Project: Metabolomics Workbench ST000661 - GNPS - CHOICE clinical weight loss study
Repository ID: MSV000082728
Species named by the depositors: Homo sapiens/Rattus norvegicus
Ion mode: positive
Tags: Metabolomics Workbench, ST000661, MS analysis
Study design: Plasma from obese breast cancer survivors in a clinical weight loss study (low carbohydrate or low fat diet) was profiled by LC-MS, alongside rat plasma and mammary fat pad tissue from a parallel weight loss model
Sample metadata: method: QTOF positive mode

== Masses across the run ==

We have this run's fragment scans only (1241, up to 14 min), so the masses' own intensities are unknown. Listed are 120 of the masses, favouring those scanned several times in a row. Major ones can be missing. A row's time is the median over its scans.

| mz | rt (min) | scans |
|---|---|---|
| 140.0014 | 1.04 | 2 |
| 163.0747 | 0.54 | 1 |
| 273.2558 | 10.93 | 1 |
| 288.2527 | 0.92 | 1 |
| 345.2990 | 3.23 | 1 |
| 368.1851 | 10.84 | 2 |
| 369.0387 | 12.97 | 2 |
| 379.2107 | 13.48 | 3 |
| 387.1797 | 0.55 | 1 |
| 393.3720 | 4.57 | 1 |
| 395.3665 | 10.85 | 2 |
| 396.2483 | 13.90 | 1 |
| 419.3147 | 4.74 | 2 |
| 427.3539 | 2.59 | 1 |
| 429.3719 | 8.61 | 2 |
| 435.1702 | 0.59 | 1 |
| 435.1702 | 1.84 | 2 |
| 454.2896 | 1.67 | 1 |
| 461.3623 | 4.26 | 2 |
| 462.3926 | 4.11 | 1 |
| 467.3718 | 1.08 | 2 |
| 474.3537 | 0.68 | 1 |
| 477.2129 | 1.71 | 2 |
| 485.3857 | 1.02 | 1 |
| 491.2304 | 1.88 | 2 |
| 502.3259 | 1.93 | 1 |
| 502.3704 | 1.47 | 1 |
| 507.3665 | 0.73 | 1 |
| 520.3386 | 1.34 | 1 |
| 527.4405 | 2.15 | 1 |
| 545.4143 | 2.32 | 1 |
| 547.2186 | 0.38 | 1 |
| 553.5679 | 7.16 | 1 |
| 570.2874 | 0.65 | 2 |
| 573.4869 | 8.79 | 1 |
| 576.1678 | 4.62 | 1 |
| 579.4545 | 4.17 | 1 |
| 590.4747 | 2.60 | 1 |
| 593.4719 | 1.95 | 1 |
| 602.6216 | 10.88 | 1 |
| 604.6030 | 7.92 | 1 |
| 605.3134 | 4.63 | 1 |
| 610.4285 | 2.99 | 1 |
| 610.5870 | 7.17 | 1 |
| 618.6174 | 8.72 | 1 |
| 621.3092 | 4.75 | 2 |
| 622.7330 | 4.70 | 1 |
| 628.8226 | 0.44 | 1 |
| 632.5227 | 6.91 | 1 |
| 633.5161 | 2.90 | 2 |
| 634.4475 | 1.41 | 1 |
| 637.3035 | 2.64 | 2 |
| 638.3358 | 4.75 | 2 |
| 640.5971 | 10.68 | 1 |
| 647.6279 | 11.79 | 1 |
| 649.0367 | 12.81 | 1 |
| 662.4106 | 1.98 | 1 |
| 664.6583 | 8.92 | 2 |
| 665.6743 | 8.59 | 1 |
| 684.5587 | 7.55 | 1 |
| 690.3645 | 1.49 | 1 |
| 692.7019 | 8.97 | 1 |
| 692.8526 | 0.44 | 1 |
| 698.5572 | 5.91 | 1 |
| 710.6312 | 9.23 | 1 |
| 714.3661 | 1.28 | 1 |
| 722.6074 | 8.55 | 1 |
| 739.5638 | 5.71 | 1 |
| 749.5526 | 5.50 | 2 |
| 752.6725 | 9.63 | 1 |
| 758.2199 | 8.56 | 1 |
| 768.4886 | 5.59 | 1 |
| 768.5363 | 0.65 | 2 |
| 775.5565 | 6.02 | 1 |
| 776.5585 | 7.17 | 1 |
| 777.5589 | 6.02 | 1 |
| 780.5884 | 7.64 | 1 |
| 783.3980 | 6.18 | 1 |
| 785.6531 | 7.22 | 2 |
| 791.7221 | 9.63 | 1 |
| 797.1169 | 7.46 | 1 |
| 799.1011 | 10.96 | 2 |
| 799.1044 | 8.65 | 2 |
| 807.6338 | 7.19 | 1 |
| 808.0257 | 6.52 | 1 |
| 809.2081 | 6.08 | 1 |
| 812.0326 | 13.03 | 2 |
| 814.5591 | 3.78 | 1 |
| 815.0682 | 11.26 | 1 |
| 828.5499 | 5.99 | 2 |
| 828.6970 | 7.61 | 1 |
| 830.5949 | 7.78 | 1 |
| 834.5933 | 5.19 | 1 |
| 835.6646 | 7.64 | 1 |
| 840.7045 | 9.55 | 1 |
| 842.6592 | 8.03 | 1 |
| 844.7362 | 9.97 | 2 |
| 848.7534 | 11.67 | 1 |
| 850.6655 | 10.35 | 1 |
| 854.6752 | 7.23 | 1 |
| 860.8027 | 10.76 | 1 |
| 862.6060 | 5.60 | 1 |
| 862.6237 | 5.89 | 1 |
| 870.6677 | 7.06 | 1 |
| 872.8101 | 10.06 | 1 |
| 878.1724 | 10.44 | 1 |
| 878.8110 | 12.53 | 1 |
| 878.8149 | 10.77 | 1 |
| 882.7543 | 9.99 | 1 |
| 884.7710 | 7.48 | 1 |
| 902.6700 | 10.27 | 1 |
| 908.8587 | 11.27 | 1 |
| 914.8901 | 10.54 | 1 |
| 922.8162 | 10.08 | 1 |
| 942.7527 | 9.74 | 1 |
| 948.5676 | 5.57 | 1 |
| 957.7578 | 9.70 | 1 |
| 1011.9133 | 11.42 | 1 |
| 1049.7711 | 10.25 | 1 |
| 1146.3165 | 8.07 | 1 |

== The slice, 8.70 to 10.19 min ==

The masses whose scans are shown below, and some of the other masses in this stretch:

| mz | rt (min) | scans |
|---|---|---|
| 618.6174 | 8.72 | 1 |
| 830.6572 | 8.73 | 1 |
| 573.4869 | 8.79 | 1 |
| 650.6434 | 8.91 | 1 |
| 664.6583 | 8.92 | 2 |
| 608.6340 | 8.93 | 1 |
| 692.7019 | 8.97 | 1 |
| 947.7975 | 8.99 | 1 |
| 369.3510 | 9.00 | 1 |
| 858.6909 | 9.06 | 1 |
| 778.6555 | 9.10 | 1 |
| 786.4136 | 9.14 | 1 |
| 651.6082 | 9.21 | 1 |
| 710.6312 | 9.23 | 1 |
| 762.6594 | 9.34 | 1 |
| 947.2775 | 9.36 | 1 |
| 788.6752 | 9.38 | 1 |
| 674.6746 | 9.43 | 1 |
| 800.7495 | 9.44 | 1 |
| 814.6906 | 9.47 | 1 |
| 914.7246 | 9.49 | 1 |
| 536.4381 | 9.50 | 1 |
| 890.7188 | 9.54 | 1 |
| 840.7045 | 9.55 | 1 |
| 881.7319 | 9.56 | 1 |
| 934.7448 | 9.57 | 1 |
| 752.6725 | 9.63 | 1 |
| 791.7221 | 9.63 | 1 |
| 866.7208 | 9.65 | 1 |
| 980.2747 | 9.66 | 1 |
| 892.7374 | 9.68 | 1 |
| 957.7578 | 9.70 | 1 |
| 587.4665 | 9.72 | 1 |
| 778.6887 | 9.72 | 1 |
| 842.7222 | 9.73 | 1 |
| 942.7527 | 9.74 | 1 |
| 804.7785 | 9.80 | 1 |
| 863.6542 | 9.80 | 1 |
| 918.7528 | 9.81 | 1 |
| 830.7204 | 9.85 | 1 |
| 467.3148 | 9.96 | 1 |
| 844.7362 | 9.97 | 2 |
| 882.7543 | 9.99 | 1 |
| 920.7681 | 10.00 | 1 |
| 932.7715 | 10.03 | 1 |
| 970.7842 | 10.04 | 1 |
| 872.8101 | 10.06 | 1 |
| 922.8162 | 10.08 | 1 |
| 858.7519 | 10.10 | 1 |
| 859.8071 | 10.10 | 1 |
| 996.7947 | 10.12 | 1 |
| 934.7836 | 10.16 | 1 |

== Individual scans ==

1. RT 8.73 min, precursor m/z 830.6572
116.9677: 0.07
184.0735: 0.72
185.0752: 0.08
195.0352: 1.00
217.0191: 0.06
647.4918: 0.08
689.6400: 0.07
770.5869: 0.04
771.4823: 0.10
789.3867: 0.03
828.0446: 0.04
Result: Ion formula probably C47H93NO8P+. This scan alone may not settle the call.
Peak assignments: m/z 184.0735 C5H15NO4P+

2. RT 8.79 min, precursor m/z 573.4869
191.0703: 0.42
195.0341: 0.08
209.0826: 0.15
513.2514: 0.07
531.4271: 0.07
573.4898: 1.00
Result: Ion formula probably C37H65O4+.
Peak assignments: m/z 191.0703 C11H11O3+; m/z 573.4898 C37H65O4+ (precursor)

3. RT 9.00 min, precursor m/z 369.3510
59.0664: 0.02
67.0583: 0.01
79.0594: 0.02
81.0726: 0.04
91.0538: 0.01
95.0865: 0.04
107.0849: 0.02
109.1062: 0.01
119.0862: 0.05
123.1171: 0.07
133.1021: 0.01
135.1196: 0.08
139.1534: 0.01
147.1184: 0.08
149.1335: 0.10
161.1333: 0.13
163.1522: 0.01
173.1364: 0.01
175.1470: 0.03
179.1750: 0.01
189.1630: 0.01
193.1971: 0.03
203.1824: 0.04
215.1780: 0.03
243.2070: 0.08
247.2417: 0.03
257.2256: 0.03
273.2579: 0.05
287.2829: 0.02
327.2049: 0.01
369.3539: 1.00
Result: The ion is C27H45+. Possibly formed in the source.

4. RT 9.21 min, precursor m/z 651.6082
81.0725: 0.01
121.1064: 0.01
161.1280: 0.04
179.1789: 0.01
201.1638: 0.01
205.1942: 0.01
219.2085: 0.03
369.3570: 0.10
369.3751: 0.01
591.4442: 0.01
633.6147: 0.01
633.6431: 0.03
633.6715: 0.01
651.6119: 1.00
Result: Ion formula probably C45H79O2+.

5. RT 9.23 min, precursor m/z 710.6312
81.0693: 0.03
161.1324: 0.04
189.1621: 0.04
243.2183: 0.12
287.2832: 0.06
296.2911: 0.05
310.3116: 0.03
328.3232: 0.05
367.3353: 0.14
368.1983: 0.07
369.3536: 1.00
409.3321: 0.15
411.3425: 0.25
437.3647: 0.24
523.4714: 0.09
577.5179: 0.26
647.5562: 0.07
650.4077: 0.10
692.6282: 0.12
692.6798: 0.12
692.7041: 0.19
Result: Ion formula probably C43H84NO6+. This scan alone may not settle the call.
Peak assignments: m/z 328.3232 C20H42NO2+; m/z 367.3353 C27H43+; m/z 369.3536 C27H45+; m/z 409.3321 C25H45O4+; m/z 437.3647 C27H49O4+; m/z 523.4714 C33H63O4+; m/z 577.5179 C37H69O4+

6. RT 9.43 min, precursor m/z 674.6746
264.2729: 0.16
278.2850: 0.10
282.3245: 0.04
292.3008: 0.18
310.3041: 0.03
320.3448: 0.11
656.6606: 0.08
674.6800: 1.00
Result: A weak lead: Cer 45:1;O2, C45H89NO3, [M+H-H2O]+. This scan alone may not settle the call.
Peak assignments: m/z 278.2850 C19H36N+; m/z 292.3008 C20H38N+; m/z 674.6800 C45H88NO2+ (precursor)

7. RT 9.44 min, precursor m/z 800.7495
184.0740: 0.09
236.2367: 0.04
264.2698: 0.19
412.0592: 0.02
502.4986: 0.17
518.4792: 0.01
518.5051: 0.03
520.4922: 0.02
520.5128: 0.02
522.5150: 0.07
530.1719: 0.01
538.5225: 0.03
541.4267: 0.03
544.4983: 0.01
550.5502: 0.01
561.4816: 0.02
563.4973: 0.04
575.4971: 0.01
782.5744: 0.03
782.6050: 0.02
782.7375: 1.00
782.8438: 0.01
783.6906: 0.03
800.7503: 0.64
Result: C52H98NO4+; most likely C52H97NO4 as [M+H]+. No structure assigned.
Peak assignments: m/z 264.2698 C18H34N+; m/z 502.4986 C34H64NO+; m/z 782.7375 C52H96NO3+; m/z 800.7503 C52H98NO4+ (precursor)
Ranked candidates for C52H97NO4 [M+H]+: CCCCCC=CCC=CCCCCCCCC(=O)OCC(NC(=O)CCCCCCCCCCCCCCC)C(O)C=CCCCCCCCCCCCCC (in silico): 17%; none of these: 83%

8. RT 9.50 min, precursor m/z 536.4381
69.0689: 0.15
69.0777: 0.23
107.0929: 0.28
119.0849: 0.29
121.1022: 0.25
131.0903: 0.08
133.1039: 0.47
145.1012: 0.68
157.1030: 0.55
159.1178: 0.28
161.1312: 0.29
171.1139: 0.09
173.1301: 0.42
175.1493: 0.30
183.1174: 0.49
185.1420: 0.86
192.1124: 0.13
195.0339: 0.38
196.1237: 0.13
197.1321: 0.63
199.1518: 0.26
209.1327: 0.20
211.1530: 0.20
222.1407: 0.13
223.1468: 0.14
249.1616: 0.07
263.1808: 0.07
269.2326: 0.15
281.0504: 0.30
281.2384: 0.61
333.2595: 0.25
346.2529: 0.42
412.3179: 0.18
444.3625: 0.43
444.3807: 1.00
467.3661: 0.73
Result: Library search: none. No formula scored well. Small ions: 159.1178 C12H15+, 145.1012 C11H13+, 121.1022 C9H13+, 119.0849 C9H11+.

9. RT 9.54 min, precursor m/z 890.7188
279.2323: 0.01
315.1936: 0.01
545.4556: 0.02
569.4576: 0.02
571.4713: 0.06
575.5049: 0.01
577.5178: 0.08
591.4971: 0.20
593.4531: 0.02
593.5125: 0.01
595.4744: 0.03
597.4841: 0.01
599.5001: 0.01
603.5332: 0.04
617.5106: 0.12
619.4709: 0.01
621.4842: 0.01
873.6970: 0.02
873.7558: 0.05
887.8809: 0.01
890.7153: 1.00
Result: Best formula C57H92O6 as [M+NH4]+; not identified further.
Peak assignments: m/z 545.4556 C35H61O4+; m/z 569.4576 C37H61O4+; m/z 571.4713 C37H63O4+; m/z 575.5049 C37H67O4+; m/z 577.5178 C37H69O4+; m/z 591.4971 C37H67O5+; m/z 593.5125 C37H69O5+; m/z 595.4744 C39H63O4+; m/z 603.5332 C39H71O4+; m/z 619.4709 C41H63O4+; m/z 873.6970 C57H93O6+; m/z 890.7153 C57H96NO6+ (precursor)

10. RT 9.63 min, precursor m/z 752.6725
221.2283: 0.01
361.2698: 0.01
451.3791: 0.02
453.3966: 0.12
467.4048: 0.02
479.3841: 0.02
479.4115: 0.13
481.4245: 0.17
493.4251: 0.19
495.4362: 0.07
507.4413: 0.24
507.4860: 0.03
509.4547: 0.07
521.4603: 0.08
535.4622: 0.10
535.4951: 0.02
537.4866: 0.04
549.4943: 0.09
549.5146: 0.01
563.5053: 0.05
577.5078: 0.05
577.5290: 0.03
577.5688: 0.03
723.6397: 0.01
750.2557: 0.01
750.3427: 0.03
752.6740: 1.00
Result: The ion is C46H90NO6+. Class: Glycerolipids.
Peak assignments: m/z 451.3791 C28H51O4+; m/z 453.3966 C28H53O4+; m/z 479.4115 C30H55O4+; m/z 481.4245 C30H57O4+; m/z 493.4251 C31H57O4+; m/z 507.4413 C32H59O4+; m/z 509.4547 C32H61O4+; m/z 521.4603 C33H61O4+; m/z 535.4622 C33H61NO4+•; m/z 537.4866 C34H65O4+; m/z 563.5053 C36H67O4+; m/z 577.5078 C36H67NO4+•; m/z 752.6740 C46H90NO6+ (precursor)

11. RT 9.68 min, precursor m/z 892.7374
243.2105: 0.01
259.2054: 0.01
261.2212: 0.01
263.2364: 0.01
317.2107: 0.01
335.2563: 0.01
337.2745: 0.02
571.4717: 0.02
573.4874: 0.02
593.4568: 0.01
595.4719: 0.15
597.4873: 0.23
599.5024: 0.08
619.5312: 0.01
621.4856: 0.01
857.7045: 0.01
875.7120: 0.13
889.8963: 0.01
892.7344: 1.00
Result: Level 3: TG 54:8 | C57H94O6 | [M+NH4]+. Only the total of carbons and double bonds is known.
Peak assignments: m/z 261.2212 C18H29O+; m/z 337.2745 C21H37O3+; m/z 571.4717 C37H63O4+; m/z 573.4874 C37H65O4+; m/z 595.4719 C39H63O4+; m/z 597.4873 C39H65O4+; m/z 599.5024 C39H67O4+; m/z 621.4856 C41H65O4+; m/z 857.7045 C57H93O5+; m/z 875.7120 C57H95O6+; m/z 892.7344 C57H98NO6+ (precursor)

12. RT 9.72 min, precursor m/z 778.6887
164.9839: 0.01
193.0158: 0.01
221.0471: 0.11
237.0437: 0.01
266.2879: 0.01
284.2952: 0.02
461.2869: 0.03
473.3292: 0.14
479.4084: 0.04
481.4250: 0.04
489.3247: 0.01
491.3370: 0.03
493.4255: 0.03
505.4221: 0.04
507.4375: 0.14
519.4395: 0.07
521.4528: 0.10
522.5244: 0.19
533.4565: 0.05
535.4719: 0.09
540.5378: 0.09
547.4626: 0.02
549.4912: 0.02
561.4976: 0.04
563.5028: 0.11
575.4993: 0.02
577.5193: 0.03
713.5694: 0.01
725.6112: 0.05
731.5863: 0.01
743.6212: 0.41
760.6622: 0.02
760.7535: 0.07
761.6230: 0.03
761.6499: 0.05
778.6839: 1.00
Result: Level 4: C48H92NO6+.
Peak assignments: m/z 284.2952 C18H38NO+; m/z 479.4084 C30H55O4+; m/z 481.4250 C30H57O4+; m/z 493.4255 C31H57O4+; m/z 519.4395 C33H59O4+; m/z 522.5244 C34H68NO2+; m/z 533.4565 C34H61O4+; m/z 535.4719 C34H63O4+; m/z 540.5378 C34H70NO3+; m/z 549.4912 C35H65O4+; m/z 563.5028 C36H67O4+; m/z 577.5193 C37H69O4+; m/z 778.6839 C48H92NO6+ (precursor)

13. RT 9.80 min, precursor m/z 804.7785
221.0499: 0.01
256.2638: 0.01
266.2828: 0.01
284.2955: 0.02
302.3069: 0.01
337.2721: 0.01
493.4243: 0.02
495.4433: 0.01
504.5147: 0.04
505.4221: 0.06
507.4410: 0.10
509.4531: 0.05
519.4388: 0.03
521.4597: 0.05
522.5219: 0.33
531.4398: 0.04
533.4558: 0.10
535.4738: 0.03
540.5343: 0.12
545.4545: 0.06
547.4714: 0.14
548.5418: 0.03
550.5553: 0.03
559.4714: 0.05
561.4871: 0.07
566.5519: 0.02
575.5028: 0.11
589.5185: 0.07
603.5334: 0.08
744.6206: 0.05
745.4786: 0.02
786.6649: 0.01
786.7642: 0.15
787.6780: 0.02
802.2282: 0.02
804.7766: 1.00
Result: Ion formula probably C52H102NO4+.

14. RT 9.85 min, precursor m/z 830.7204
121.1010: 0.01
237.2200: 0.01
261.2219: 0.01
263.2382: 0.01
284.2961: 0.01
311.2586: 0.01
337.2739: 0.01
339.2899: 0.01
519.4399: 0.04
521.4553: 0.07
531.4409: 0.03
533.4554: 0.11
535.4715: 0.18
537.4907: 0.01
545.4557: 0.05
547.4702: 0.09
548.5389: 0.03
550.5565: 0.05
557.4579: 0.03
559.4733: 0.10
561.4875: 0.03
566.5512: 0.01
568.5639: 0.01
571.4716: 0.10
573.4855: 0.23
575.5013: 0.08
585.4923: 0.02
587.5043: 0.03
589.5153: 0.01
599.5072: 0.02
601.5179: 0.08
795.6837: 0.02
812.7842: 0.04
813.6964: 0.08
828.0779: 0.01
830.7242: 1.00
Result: Level 3: TG 49:4 | C52H92O6 | [M+NH4]+. Only the total of carbons and double bonds is known.
Peak assignments: m/z 261.2219 C18H29O+; m/z 311.2586 C19H35O3+; m/z 337.2739 C21H37O3+; m/z 519.4399 C33H59O4+; m/z 521.4553 C33H61O4+; m/z 531.4409 C34H59O4+; m/z 533.4554 C34H61O4+; m/z 535.4715 C34H63O4+; m/z 545.4557 C35H61O4+; m/z 547.4702 C35H63O4+; m/z 548.5389 C36H70NO2+; m/z 550.5565 C36H72NO2+; m/z 557.4579 C36H61O4+; m/z 559.4733 C36H63O4+; m/z 561.4875 C36H65O4+; m/z 566.5512 C36H72NO3+; m/z 568.5639 C36H74NO3+; m/z 571.4716 C37H63O4+; m/z 573.4855 C37H65O4+; m/z 575.5013 C37H67O4+; m/z 587.5043 C38H67O4+; m/z 599.5072 C39H67O4+; m/z 601.5179 C39H69O4+; m/z 795.6837 C52H91O5+; m/z 813.6964 C52H93O6+; m/z 830.7242 C52H96NO6+ (precursor)

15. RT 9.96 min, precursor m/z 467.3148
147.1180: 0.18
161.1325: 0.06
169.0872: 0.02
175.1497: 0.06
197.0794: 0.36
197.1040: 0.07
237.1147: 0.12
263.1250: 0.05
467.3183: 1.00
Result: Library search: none. No formula scored well. Small ions: 169.0872 C9H13O3+, 161.1325 C12H17+.

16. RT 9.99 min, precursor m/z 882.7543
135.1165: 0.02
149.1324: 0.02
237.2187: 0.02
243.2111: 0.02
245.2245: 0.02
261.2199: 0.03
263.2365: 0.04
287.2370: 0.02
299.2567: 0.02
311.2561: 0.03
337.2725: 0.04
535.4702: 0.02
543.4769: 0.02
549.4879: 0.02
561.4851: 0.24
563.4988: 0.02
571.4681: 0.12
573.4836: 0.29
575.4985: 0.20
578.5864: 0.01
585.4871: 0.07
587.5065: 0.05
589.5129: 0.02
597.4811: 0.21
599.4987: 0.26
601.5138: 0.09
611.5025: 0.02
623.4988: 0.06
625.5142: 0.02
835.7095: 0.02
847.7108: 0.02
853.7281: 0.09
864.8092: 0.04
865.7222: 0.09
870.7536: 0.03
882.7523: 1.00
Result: Level 3: TG 53:6 | C56H96O6 | [M+NH4]+.
Peak assignments: m/z 135.1165 C10H15+; m/z 149.1324 C11H17+; m/z 243.2111 C18H27+; m/z 263.2365 C18H31O+; m/z 287.2370 C20H31O+; m/z 299.2567 C18H35O3+; m/z 337.2725 C21H37O3+; m/z 535.4702 C34H63O4+; m/z 543.4769 C36H63O3+; m/z 549.4879 C35H65O4+; m/z 561.4851 C36H65O4+; m/z 578.5864 C38H76NO2+; m/z 585.4871 C38H65O4+; m/z 587.5065 C38H67O4+; m/z 611.5025 C40H67O4+; m/z 853.7281 C55H97O6+; m/z 882.7523 C56H100NO6+ (precursor)

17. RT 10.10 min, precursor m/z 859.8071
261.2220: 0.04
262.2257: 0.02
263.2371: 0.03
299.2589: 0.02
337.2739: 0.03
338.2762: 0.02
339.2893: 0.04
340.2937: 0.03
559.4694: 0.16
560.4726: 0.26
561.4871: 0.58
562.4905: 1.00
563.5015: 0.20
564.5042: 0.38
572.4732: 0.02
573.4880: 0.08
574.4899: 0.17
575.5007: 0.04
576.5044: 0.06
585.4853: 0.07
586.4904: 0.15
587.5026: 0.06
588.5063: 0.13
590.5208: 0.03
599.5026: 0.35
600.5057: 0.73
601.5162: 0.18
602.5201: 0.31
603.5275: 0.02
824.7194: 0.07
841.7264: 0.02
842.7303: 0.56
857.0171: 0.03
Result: Ion formula probably C56H107O5+.

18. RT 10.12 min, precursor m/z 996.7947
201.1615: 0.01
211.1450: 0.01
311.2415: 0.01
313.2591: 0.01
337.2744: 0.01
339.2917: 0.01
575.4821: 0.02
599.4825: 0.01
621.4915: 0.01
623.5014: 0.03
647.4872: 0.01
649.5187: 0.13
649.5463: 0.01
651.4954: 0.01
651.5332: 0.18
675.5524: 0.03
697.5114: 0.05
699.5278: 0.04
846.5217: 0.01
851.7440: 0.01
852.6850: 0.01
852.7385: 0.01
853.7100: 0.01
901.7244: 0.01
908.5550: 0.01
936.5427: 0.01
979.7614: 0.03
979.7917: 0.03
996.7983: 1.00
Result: The ion is C65H106NO6+. Class: Glycerolipids.
Peak assignments: m/z 337.2744 C21H37O3+; m/z 575.4821 C40H63O2+; m/z 623.5014 C41H67O4+; m/z 649.5187 C43H69O4+; m/z 651.4954 C42H67O5+; m/z 651.5332 C43H71O4+; m/z 675.5524 C49H71O+; m/z 697.5114 C46H67NO4+•; m/z 851.7440 C63H95+; m/z 852.7385 C62H94N+; m/z 853.7100 C58H93O4+; m/z 901.7244 C59H97O6+; m/z 996.7983 C65H106NO6+ (precursor)

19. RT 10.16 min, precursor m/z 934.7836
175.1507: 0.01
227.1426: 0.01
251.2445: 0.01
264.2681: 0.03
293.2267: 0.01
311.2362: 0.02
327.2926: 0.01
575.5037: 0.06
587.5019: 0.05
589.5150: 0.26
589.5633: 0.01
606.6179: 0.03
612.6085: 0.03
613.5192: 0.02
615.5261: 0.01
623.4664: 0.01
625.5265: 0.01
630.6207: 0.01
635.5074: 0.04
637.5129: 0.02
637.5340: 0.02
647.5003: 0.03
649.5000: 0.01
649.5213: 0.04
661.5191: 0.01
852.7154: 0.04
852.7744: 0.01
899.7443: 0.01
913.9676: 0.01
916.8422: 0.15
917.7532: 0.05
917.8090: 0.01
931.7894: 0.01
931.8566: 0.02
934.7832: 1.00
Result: [M+NH4]+ of TG 57:8, C60H100O6 (rule-based lipid annotation). Sum composition; the individual chains are not resolved.
Peak assignments: m/z 264.2681 C18H34N+; m/z 311.2362 C22H31O+; m/z 575.5037 C37H67O4+; m/z 587.5019 C38H67O4+; m/z 606.6179 C40H80NO2+; m/z 612.6085 C42H78NO+; m/z 613.5192 C40H69O4+; m/z 623.4664 C40H63O5+; m/z 635.5074 C42H67O4+; m/z 647.5003 C43H67O4+; m/z 649.5213 C43H69O4+; m/z 661.5191 C44H69O4+; m/z 934.7832 C60H104NO6+ (precursor)

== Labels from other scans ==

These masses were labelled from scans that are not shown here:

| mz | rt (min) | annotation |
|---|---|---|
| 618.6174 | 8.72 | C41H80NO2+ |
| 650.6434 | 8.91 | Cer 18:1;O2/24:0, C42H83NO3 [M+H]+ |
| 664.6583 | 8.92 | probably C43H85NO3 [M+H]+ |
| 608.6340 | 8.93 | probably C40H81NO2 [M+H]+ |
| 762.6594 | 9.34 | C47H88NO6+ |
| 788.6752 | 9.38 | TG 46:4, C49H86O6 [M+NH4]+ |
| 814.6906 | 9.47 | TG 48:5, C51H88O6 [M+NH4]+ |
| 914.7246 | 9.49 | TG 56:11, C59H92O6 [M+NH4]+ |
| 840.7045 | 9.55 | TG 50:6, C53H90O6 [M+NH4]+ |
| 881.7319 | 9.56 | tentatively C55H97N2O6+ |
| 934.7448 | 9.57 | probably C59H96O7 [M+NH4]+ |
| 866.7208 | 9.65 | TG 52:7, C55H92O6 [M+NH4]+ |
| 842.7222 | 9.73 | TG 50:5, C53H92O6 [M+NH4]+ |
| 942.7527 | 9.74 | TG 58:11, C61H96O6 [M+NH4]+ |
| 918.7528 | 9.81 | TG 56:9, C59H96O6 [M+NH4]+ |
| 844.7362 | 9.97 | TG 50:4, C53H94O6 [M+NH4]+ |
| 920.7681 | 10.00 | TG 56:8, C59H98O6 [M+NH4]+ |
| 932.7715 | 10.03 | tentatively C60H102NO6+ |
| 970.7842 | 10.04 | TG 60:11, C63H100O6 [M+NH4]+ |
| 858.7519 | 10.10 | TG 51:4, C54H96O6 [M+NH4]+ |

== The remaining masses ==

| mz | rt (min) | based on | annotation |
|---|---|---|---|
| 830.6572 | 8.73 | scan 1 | tentatively C47H93NO8P+ |
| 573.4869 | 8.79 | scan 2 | tentatively C37H65O4+ |
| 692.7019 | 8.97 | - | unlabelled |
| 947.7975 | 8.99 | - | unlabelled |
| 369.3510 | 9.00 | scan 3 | probably C27H45+ |
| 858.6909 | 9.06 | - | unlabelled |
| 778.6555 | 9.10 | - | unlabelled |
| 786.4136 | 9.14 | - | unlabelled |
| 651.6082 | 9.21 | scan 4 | tentatively C45H79O2+ |
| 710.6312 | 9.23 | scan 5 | tentatively C43H84NO6+ |
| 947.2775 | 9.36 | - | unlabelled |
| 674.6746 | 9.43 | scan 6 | tentatively Cer 45:1;O2, C45H89NO3 [M+H-H2O]+ |
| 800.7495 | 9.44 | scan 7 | probably C52H97NO4 [M+H]+ |
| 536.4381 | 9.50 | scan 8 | unlabelled |
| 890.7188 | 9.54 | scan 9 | probably C57H92O6 [M+NH4]+ |
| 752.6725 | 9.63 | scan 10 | C46H90NO6+ |
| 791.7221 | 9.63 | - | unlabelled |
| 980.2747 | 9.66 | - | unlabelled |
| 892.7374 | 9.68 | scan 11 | TG 54:8, C57H94O6 [M+NH4]+ |
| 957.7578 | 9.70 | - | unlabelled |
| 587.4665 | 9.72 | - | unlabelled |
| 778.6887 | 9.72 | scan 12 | C48H92NO6+ |
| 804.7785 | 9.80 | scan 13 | tentatively C52H102NO4+ |
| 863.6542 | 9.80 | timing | probably [M+K]+ of the molecule that gives 842.7222 (TG 50:5) |
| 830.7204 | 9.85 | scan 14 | TG 49:4, C52H92O6 [M+NH4]+ |
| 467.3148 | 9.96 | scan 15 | unlabelled |
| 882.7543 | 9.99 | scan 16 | TG 53:6, C56H96O6 [M+NH4]+ |
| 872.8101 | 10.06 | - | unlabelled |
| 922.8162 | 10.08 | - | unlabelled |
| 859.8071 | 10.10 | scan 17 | tentatively C56H107O5+ |
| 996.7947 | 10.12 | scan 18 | C65H106NO6+ |
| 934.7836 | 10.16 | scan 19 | TG 57:8, C60H100O6 [M+NH4]+ |

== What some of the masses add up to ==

- At 9.73 min, 2 masses probably come from one molecule, TG 50:5 (C53H92O6): 842.7222 [M+NH4]+ and 863.6542 [M+K]+.